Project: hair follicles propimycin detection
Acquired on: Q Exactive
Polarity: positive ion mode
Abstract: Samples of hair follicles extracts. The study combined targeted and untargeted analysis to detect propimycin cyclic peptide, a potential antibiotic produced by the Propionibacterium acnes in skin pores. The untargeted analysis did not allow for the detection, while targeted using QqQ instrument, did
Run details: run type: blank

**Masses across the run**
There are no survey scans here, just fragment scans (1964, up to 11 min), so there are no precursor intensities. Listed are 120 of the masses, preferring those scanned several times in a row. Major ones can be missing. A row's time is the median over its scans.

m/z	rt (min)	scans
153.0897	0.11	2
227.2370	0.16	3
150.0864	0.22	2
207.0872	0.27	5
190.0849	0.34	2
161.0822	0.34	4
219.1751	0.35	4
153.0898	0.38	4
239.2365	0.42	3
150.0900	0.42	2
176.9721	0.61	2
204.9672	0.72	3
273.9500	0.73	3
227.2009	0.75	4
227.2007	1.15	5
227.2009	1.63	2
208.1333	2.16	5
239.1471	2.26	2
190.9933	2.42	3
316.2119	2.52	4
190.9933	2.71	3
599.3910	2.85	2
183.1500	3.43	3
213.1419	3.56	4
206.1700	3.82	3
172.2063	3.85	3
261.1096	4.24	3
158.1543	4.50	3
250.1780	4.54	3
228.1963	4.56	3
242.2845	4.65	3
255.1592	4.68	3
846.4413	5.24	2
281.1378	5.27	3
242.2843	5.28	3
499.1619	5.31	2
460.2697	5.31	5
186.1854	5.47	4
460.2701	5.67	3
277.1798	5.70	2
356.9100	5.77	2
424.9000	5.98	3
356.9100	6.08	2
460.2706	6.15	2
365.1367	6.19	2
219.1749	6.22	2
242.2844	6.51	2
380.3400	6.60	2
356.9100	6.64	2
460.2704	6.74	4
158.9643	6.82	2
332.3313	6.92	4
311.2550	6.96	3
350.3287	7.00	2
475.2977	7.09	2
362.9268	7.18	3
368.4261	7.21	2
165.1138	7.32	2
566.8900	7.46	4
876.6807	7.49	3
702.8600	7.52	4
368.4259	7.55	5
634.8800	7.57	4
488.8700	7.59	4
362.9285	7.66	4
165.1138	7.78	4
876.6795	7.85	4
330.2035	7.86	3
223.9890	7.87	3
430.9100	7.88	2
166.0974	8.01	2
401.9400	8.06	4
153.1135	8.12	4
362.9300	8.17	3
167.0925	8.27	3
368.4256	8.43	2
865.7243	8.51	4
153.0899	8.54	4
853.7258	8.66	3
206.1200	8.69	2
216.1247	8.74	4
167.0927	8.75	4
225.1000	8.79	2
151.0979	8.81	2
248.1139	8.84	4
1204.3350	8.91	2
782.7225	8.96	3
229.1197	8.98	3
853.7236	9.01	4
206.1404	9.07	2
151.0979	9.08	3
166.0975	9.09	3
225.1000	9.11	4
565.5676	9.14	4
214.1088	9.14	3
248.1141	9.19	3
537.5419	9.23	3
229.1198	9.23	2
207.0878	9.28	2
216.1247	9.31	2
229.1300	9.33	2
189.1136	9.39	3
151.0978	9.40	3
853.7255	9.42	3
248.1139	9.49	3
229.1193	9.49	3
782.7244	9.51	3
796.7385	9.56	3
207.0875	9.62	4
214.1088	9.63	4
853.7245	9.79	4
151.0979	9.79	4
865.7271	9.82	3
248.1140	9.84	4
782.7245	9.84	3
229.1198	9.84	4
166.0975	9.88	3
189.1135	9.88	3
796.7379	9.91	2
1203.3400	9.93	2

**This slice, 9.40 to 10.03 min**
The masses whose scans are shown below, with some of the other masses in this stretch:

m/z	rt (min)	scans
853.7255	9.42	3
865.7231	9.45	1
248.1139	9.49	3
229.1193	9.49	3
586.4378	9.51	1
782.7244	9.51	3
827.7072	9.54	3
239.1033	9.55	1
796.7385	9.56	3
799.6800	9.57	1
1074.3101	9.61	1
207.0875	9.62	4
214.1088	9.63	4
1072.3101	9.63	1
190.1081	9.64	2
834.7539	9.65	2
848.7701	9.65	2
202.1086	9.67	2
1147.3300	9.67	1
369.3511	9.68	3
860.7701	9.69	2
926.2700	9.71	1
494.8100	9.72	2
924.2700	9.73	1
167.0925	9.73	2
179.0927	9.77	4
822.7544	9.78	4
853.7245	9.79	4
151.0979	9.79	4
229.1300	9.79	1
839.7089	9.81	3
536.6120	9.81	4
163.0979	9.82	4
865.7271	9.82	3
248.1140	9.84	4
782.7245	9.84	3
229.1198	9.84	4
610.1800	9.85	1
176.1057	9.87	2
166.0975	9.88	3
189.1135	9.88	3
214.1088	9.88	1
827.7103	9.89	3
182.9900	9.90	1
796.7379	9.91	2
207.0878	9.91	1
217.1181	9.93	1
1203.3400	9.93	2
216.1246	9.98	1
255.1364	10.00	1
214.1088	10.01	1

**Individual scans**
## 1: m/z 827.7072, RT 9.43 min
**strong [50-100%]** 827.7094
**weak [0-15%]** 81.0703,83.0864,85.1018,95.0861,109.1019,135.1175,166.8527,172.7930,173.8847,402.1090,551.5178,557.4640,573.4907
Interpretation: Low-mass fragments fit 135.1175 C10H15+, 109.1019 C8H13+, 95.0861 C7H11+, 85.1018 C6H13+, 83.0864 C6H11+. No confident formula. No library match.

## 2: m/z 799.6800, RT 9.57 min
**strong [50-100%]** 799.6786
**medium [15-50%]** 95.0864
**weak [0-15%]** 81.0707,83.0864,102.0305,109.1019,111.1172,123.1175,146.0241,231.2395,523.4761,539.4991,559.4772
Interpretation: Low-mass fragments fit 123.1175 C9H15+, 111.1172 C8H15+, 109.1019 C8H13+, 95.0864 C7H11+, 83.0864 C6H11+, 81.0707 C6H9+. No confident formula. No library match.

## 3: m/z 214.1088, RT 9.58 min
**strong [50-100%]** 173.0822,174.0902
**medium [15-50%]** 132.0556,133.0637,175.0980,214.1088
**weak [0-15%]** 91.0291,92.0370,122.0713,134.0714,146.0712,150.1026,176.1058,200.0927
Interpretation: Composition C11H12N5+; not identified further.
Peak formulas, by exact mass: m/z 214.1088 precursor; m/z 200.0927 C10H10N5+ (CH2 lost); m/z 175.0980 C9H11N4+ (C2HN lost); m/z 173.0822 C9H9N4+ (C2H3N lost); m/z 146.0712 C8H8N3+ (C3H4N2 lost); m/z 134.0714 C7H8N3+ (C4H4N2 lost); m/z 132.0556 C7H6N3+ (C4H6N2 lost); m/z 122.0713 C6H8N3+ (C5H4N2 lost); m/z 91.0291 C5H3N2+ (C6H9N3 lost)

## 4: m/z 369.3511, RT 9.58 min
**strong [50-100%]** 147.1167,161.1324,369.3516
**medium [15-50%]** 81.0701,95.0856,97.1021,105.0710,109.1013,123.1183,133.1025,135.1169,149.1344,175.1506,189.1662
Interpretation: Composition C27H45+; not identified further.
Peak formulas, by exact mass: m/z 369.3516 precursor; m/z 161.1324 C12H17+; m/z 149.1344 C11H17+; m/z 147.1167 C11H15+; m/z 135.1169 C10H15+; m/z 133.1025 C10H13+; m/z 123.1183 C9H15+; m/z 109.1013 C8H13+; m/z 105.0710 C8H9+; m/z 97.1021 C7H13+; m/z 95.0856 C7H11+; m/z 81.0701 C6H9+

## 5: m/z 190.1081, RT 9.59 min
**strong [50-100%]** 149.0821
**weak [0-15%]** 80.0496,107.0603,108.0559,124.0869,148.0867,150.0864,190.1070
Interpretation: Composition C9H12N5+; not identified further.
Peak formulas, by exact mass: m/z 190.1070 precursor; m/z 149.0821 C7H9N4+ (C2H3N lost); m/z 148.0867 C8H10N3+ (CH2N2 lost); m/z 124.0869 C6H10N3+ (C3H2N2 lost); m/z 108.0559 C5H6N3+ (C4H6N2 lost); m/z 107.0603 C6H7N2+ (C3H5N3 lost); m/z 80.0496 C5H6N+ (C4H6N4 lost)

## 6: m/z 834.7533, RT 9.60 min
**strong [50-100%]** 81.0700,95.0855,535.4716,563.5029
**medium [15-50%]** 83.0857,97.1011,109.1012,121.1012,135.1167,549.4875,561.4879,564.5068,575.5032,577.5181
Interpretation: [M+NH4]+ of TG 49:2, C52H96O6 (rule-based lipid annotation).
Peak formulas, by exact mass: m/z 577.5181 C37H69O4+; m/z 575.5032 C37H67O4+; m/z 563.5029 C36H67O4+; m/z 561.4879 C36H65O4+; m/z 549.4875 C35H65O4+; m/z 535.4716 C34H63O4+; m/z 135.1167 C10H15+; m/z 121.1012 C9H13+; m/z 109.1012 C8H13+; m/z 97.1011 C7H13+; m/z 95.0855 C7H11+; m/z 83.0857 C6H11+; m/z 81.0700 C6H9+

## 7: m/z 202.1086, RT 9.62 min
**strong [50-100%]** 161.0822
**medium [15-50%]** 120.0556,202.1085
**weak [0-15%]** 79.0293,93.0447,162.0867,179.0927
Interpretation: Composition C10H12N5+; not identified further.
Peak formulas, by exact mass: m/z 202.1085 precursor; m/z 161.0822 C8H9N4+ (C2H3N lost); m/z 120.0556 C6H6N3+ (C4H6N2 lost); m/z 93.0447 C5H5N2+ (C5H7N3 lost); m/z 79.0293 C4H3N2+ (C6H9N3 lost)

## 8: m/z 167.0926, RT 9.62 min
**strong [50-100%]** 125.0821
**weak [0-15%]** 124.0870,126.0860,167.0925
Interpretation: Likely formula C7H10N4O ([M+H]+, ion C7H11N4O+).
Peak formulas, by exact mass: m/z 167.0925 precursor; m/z 125.0821 C5H9N4+ (C2H2O lost); m/z 124.0870 C6H10N3+ (HNCO lost)
Candidates for C7H10N4O [M+H]+, with the chance of each: CC(=O)Nc1nc(C)nc(C)n1 (in silico) 0.06; CC(=O)Nc1nnc(C)c(C)n1 (in silico) 0.05; N-[6-(methylamino)pyrimidin-4-yl]acetamide, CNc1cc(NC(C)=O)ncn1 0.04; not listed 0.85

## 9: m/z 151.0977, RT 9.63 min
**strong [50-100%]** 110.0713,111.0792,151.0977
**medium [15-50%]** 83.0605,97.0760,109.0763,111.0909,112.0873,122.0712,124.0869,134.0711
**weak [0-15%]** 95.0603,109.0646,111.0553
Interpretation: Composition C7H11N4+; not identified further.
Peak formulas, by exact mass: m/z 151.0977 precursor; m/z 134.0711 C7H8N3+ (NH3 lost); m/z 124.0869 C6H10N3+ (HCN lost); m/z 122.0712 C6H8N3+ (CH3N lost); m/z 112.0873 C5H10N3+ (C2HN lost); m/z 111.0909 C6H11N2+ (CN2 lost); m/z 110.0713 C5H8N3+ (C2H3N lost); m/z 109.0763 C6H9N2+ (CH2N2 lost); m/z 97.0760 C5H9N2+ (C2H2N2 lost); m/z 95.0603 C5H7N2+ (C2H4N2 lost); m/z 83.0605 C4H7N2+ (C3H4N2 lost)

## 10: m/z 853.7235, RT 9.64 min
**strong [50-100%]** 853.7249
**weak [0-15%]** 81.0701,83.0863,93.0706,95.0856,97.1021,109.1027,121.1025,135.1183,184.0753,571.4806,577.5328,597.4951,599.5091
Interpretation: Tentative composition C53H98NaO6+.
Peak formulas, by exact mass: m/z 853.7249 precursor; m/z 599.5091 C39H67O4+; m/z 577.5328 C39H70NaO+; m/z 135.1183 C10H15+; m/z 121.1025 C9H13+; m/z 109.1027 C8H13+; m/z 97.1021 C7H13+; m/z 95.0856 C7H11+; m/z 93.0706 C7H9+; m/z 83.0863 C6H11+; m/z 81.0701 C6H9+

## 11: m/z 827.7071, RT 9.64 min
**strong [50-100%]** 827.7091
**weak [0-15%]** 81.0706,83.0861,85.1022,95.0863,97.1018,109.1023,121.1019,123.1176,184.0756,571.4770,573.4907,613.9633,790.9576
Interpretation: Low-mass fragments fit 123.1176 C9H15+, 121.1019 C9H13+, 109.1023 C8H13+, 97.1018 C7H13+, 95.0863 C7H11+, 85.1022 C6H13+, 83.0861 C6H11+, 81.0706 C6H9+. No confident formula. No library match.

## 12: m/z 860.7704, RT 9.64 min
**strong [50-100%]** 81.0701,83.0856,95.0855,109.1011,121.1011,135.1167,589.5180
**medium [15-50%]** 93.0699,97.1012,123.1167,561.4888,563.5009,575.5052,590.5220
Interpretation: Level 3: TG 51:3 | C54H98O6 | [M+NH4]+.
Peak formulas, by exact mass: m/z 589.5180 C38H69O4+; m/z 575.5052 C37H67O4+; m/z 563.5009 C36H67O4+; m/z 561.4888 C36H65O4+; m/z 135.1167 C10H15+; m/z 123.1167 C9H15+; m/z 121.1011 C9H13+; m/z 109.1011 C8H13+; m/z 97.1012 C7H13+; m/z 95.0855 C7H11+; m/z 93.0699 C7H9+; m/z 83.0856 C6H11+; m/z 81.0701 C6H9+

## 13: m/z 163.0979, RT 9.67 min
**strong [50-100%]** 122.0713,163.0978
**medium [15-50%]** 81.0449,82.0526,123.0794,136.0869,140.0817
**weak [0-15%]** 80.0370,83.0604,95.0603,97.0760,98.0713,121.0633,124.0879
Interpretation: Composition C8H11N4+; not identified further.
Peak formulas, by exact mass: m/z 163.0978 precursor; m/z 136.0869 C7H10N3+ (HCN lost); m/z 124.0879 C6H10N3+ (C2HN lost); m/z 122.0713 C6H8N3+ (C2H3N lost); m/z 98.0713 C4H8N3+ (C4H3N lost); m/z 97.0760 C5H9N2+ (C3H2N2 lost); m/z 95.0603 C5H7N2+ (C3H4N2 lost); m/z 83.0604 C4H7N2+ (C4H4N2 lost); m/z 81.0449 C4H5N2+ (C4H6N2 lost)

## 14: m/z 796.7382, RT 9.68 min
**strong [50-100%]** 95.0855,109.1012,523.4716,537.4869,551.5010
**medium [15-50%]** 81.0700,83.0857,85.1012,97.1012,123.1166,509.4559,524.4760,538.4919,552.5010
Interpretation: Composition C49H98NO6+; not identified further. Likely class: Glycerolipids.
Peak formulas, by exact mass: m/z 552.5010 C34H66NO4+; m/z 551.5010 C35H67O4+; m/z 537.4869 C34H65O4+; m/z 523.4716 C33H63O4+; m/z 509.4559 C32H61O4+; m/z 123.1166 C9H15+; m/z 109.1012 C8H13+; m/z 97.1012 C7H13+; m/z 95.0855 C7H11+; m/z 85.1012 C6H13+; m/z 83.0857 C6H11+; m/z 81.0700 C6H9+

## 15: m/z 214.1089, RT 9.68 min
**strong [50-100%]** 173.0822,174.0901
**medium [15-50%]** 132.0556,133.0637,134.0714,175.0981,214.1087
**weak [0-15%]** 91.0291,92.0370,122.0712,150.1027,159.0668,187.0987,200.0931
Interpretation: Composition C11H12N5+; not identified further.
Peak formulas, by exact mass: m/z 214.1087 precursor; m/z 200.0931 C10H10N5+ (CH2 lost); m/z 187.0987 C10H11N4+ (HCN lost); m/z 175.0981 C9H11N4+ (C2HN lost); m/z 173.0822 C9H9N4+ (C2H3N lost); m/z 159.0668 C8H7N4+ (C3H5N lost); m/z 134.0714 C7H8N3+ (C4H4N2 lost); m/z 132.0556 C7H6N3+ (C4H6N2 lost); m/z 122.0712 C6H8N3+ (C5H4N2 lost); m/z 91.0291 C5H3N2+ (C6H9N3 lost)

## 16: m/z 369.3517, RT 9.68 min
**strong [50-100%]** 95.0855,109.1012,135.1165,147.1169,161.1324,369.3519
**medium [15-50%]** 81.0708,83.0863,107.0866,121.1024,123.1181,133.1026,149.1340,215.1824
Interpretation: Composition C27H45+; not identified further.
Peak formulas, by exact mass: m/z 369.3519 precursor; m/z 161.1324 C12H17+; m/z 149.1340 C11H17+; m/z 147.1169 C11H15+; m/z 135.1165 C10H15+; m/z 133.1026 C10H13+; m/z 123.1181 C9H15+; m/z 121.1024 C9H13+; m/z 109.1012 C8H13+; m/z 107.0866 C8H11+; m/z 95.0855 C7H11+; m/z 83.0863 C6H11+; m/z 81.0708 C6H9+

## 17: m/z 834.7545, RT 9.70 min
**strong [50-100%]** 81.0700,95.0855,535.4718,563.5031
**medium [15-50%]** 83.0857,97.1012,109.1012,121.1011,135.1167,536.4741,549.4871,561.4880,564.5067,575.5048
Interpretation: [M+NH4]+ of TG 49:2, C52H96O6 (rule-based lipid annotation).
Peak formulas, by exact mass: m/z 575.5048 C37H67O4+; m/z 563.5031 C36H67O4+; m/z 561.4880 C36H65O4+; m/z 549.4871 C35H65O4+; m/z 535.4718 C34H63O4+; m/z 135.1167 C10H15+; m/z 121.1011 C9H13+; m/z 109.1012 C8H13+; m/z 97.1012 C7H13+; m/z 95.0855 C7H11+; m/z 83.0857 C6H11+; m/z 81.0700 C6H9+

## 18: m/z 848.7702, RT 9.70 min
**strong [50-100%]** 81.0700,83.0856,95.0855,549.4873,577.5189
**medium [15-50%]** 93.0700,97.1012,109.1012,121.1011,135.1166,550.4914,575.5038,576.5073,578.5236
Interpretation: Lipid: TG 50:2 (C53H98O6, [M+NH4]+).
Peak formulas, by exact mass: m/z 577.5189 C37H69O4+; m/z 575.5038 C37H67O4+; m/z 549.4873 C35H65O4+; m/z 135.1166 C10H15+; m/z 121.1011 C9H13+; m/z 109.1012 C8H13+; m/z 97.1012 C7H13+; m/z 95.0855 C7H11+; m/z 93.0700 C7H9+; m/z 83.0856 C6H11+; m/z 81.0700 C6H9+

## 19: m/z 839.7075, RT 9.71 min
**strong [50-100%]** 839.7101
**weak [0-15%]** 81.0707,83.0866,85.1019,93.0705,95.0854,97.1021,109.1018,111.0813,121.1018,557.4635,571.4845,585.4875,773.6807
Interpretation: Tentative composition C52H96NaO6+.
Peak formulas, by exact mass: m/z 839.7101 precursor; m/z 121.1018 C9H13+; m/z 111.0813 C7H11O+; m/z 109.1018 C8H13+; m/z 97.1021 C7H13+; m/z 95.0854 C7H11+; m/z 93.0705 C7H9+; m/z 85.1019 C6H13+; m/z 83.0866 C6H11+; m/z 81.0707 C6H9+

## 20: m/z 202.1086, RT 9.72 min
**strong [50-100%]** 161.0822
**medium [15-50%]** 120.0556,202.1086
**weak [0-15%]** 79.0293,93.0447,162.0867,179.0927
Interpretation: Composition C10H12N5+; not identified further.
Peak formulas, by exact mass: m/z 202.1086 precursor; m/z 161.0822 C8H9N4+ (C2H3N lost); m/z 120.0556 C6H6N3+ (C4H6N2 lost); m/z 93.0447 C5H5N2+ (C5H7N3 lost); m/z 79.0293 C4H3N2+ (C6H9N3 lost)

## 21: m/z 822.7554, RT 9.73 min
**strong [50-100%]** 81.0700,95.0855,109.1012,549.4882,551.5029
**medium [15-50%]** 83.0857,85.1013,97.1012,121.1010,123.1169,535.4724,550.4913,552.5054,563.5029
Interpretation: Composition C51H100NO6+; not identified further.
Peak formulas, by exact mass: m/z 563.5029 C36H67O4+; m/z 551.5029 C35H67O4+; m/z 549.4882 C35H65O4+; m/z 535.4724 C34H63O4+; m/z 123.1169 C9H15+; m/z 121.1010 C9H13+; m/z 109.1012 C8H13+; m/z 97.1012 C7H13+; m/z 95.0855 C7H11+; m/z 85.1013 C6H13+; m/z 83.0857 C6H11+; m/z 81.0700 C6H9+

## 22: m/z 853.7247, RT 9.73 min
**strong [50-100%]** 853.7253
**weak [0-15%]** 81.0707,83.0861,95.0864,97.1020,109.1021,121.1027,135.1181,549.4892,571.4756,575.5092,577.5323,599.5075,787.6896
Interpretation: Tentative composition C53H98NaO6+.
Peak formulas, by exact mass: m/z 853.7253 precursor; m/z 577.5323 C39H70NaO+; m/z 575.5092 C37H67O4+; m/z 135.1181 C10H15+; m/z 121.1027 C9H13+; m/z 109.1021 C8H13+; m/z 97.1020 C7H13+; m/z 95.0864 C7H11+; m/z 83.0861 C6H11+; m/z 81.0707 C6H9+

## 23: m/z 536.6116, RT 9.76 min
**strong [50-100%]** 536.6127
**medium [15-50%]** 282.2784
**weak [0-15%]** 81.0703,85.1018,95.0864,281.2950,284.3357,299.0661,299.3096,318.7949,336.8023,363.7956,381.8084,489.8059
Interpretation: Low-mass fragments fit 95.0864 C7H11+, 85.1018 C6H13+. No confident formula. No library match.

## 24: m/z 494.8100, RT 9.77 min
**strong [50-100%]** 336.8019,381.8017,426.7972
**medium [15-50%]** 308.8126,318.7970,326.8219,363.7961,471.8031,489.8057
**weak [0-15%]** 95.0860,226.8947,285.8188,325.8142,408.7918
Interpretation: Likely inorganic or metal-containing ion.

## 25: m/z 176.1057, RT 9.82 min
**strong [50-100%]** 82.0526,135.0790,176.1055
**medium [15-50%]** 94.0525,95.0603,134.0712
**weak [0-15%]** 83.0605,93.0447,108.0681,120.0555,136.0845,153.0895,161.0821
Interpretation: Tentative composition C9H15NNaO+. Another ion of the same compound would help confirm this.

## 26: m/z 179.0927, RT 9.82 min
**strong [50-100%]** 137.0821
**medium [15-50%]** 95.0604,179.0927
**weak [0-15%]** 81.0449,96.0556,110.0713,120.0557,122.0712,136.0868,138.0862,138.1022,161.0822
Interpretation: Likely formula C8H10N4O ([M+H]+, ion C8H11N4O+).
Peak formulas, by exact mass: m/z 179.0927 precursor; m/z 161.0822 C8H9N4+ (H2O lost); m/z 137.0821 C6H9N4+ (C2H2O lost); m/z 136.0868 C7H10N3+ (HNCO lost); m/z 122.0712 C6H8N3+ (C2H3NO lost); m/z 120.0557 C6H6N3+ (C2H5NO lost); m/z 110.0713 C5H8N3+ (C3H3NO lost); m/z 96.0556 C4H6N3+ (C4H5NO lost); m/z 95.0604 C5H7N2+ (C3H4N2O lost); m/z 81.0449 C4H5N2+ (C4H6N2O lost)

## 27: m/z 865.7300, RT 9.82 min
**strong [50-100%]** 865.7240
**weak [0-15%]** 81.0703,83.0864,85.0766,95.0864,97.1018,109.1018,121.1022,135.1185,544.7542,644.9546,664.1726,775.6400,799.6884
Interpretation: Tentative composition C54H98NaO6+.
Peak formulas, by exact mass: m/z 865.7240 precursor; m/z 135.1185 C10H15+; m/z 121.1022 C9H13+; m/z 109.1018 C8H13+; m/z 97.1018 C7H13+; m/z 95.0864 C7H11+; m/z 83.0864 C6H11+; m/z 81.0703 C6H9+

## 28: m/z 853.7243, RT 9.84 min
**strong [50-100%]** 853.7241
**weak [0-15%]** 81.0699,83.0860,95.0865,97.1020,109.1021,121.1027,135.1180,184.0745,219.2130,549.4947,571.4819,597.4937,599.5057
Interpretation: Low-mass fragments fit 135.1180 C10H15+, 121.1027 C9H13+, 109.1021 C8H13+, 97.1020 C7H13+, 95.0865 C7H11+, 83.0860 C6H11+. No confident formula. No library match.

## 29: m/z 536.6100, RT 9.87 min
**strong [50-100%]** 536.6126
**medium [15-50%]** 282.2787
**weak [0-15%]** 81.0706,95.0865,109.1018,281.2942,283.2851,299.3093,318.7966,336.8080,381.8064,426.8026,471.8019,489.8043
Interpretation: Low-mass fragments fit 109.1018 C8H13+, 95.0865 C7H11+, 81.0706 C6H9+. No confident formula. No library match.

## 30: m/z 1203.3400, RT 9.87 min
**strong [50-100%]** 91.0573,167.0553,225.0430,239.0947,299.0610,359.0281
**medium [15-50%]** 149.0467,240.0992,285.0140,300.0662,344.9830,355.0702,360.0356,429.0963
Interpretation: Likely siloxane background ion.

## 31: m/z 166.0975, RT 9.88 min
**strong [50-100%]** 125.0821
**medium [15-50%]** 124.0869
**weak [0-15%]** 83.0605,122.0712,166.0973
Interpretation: Mass differences fit C2H2O to 124.0869. Formula candidates: C8H12N3O+, score 0.75. If right, neutral C8H11N3O, [M+H]+. If C8H12N3O+: peaks explained: 124.0869 C6H10N3+, 122.0712 C6H8N3+, 83.0605 C4H7N2+. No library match.

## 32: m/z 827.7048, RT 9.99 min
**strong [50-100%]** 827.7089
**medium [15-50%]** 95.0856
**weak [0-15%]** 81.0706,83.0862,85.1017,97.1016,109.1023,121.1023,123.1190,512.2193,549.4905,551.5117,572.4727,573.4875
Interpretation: Low-mass fragments fit 121.1023 C9H13+, 109.1023 C8H13+, 97.1016 C7H13+, 85.1017 C6H13+, 83.0862 C6H11+, 81.0706 C6H9+. No confident formula. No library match.

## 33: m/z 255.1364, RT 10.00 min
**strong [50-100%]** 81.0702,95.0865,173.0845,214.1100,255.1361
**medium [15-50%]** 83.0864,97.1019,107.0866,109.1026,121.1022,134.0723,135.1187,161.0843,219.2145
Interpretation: Tentative composition C13H15N6+. Another ion of the same compound would help confirm this.
Peak formulas, by exact mass: m/z 255.1361 precursor; m/z 214.1100 C11H12N5+ (C2H3N lost); m/z 134.0723 C7H8N3+ (C6H7N3 lost); m/z 121.1022 C9H13+ (C4H2N6 lost); m/z 107.0866 C8H11+ (C5H4N6 lost); m/z 95.0865 C7H11+ (C6H4N6 lost); m/z 83.0864 C6H11+ (C7H4N6 lost); m/z 81.0702 C6H9+ (C7H6N6 lost)

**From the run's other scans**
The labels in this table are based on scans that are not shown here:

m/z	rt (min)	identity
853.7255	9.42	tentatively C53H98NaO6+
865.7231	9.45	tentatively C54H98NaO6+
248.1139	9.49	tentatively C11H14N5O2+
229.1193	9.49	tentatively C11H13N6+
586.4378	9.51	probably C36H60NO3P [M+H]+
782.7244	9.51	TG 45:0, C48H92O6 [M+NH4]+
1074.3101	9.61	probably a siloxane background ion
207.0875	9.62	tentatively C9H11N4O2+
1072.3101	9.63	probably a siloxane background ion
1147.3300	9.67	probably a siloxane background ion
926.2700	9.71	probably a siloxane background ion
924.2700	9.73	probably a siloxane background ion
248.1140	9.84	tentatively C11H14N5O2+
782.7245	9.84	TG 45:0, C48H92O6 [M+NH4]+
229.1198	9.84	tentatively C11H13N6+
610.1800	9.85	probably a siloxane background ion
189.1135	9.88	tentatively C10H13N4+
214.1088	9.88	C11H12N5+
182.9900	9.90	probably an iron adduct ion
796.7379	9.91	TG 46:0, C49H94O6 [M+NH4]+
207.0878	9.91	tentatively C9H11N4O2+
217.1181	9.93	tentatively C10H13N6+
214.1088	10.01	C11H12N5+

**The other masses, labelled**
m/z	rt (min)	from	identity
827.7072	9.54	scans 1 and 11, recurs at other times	unassigned (perhaps background, or a peak's tail)
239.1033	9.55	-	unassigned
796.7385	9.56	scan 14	C49H98NO6+
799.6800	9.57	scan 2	unassigned
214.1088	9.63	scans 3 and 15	C11H12N5+
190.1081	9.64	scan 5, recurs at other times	C9H12N5+ (perhaps background, or a peak's tail)
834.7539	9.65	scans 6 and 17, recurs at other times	TG 49:2, C52H96O6 [M+NH4]+ (perhaps background, or a peak's tail)
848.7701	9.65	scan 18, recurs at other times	TG 50:2, C53H98O6 [M+NH4]+ (perhaps background, or a peak's tail)
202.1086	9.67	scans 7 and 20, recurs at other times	C10H12N5+ (perhaps background, or a peak's tail)
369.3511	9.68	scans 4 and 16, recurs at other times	C27H45+ (perhaps background, or a peak's tail)
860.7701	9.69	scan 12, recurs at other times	TG 51:3, C54H98O6 [M+NH4]+ (perhaps background, or a peak's tail)
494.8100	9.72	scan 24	probably an inorganic or metal-containing ion
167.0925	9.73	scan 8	probably C7H10N4O [M+H]+
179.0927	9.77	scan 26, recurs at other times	probably C8H10N4O [M+H]+ (perhaps background, or a peak's tail)
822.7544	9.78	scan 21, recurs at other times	C51H100NO6+ (perhaps background, or a peak's tail)
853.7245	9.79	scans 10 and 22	tentatively C53H98NaO6+
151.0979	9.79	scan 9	C7H11N4+
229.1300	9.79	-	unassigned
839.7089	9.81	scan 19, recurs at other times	tentatively C52H96NaO6+ (perhaps background, or a peak's tail)
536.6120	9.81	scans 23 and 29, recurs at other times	unassigned (perhaps background, or a peak's tail)
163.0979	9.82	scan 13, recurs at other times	C8H11N4+ (perhaps background, or a peak's tail)
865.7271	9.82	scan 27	tentatively C54H98NaO6+
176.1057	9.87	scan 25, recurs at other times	tentatively C9H15NNaO+ (perhaps background, or a peak's tail)
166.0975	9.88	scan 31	unassigned
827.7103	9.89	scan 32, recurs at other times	unassigned (perhaps background, or a peak's tail)
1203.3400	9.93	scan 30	probably a siloxane background ion
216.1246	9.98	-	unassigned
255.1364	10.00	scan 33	tentatively C13H15N6+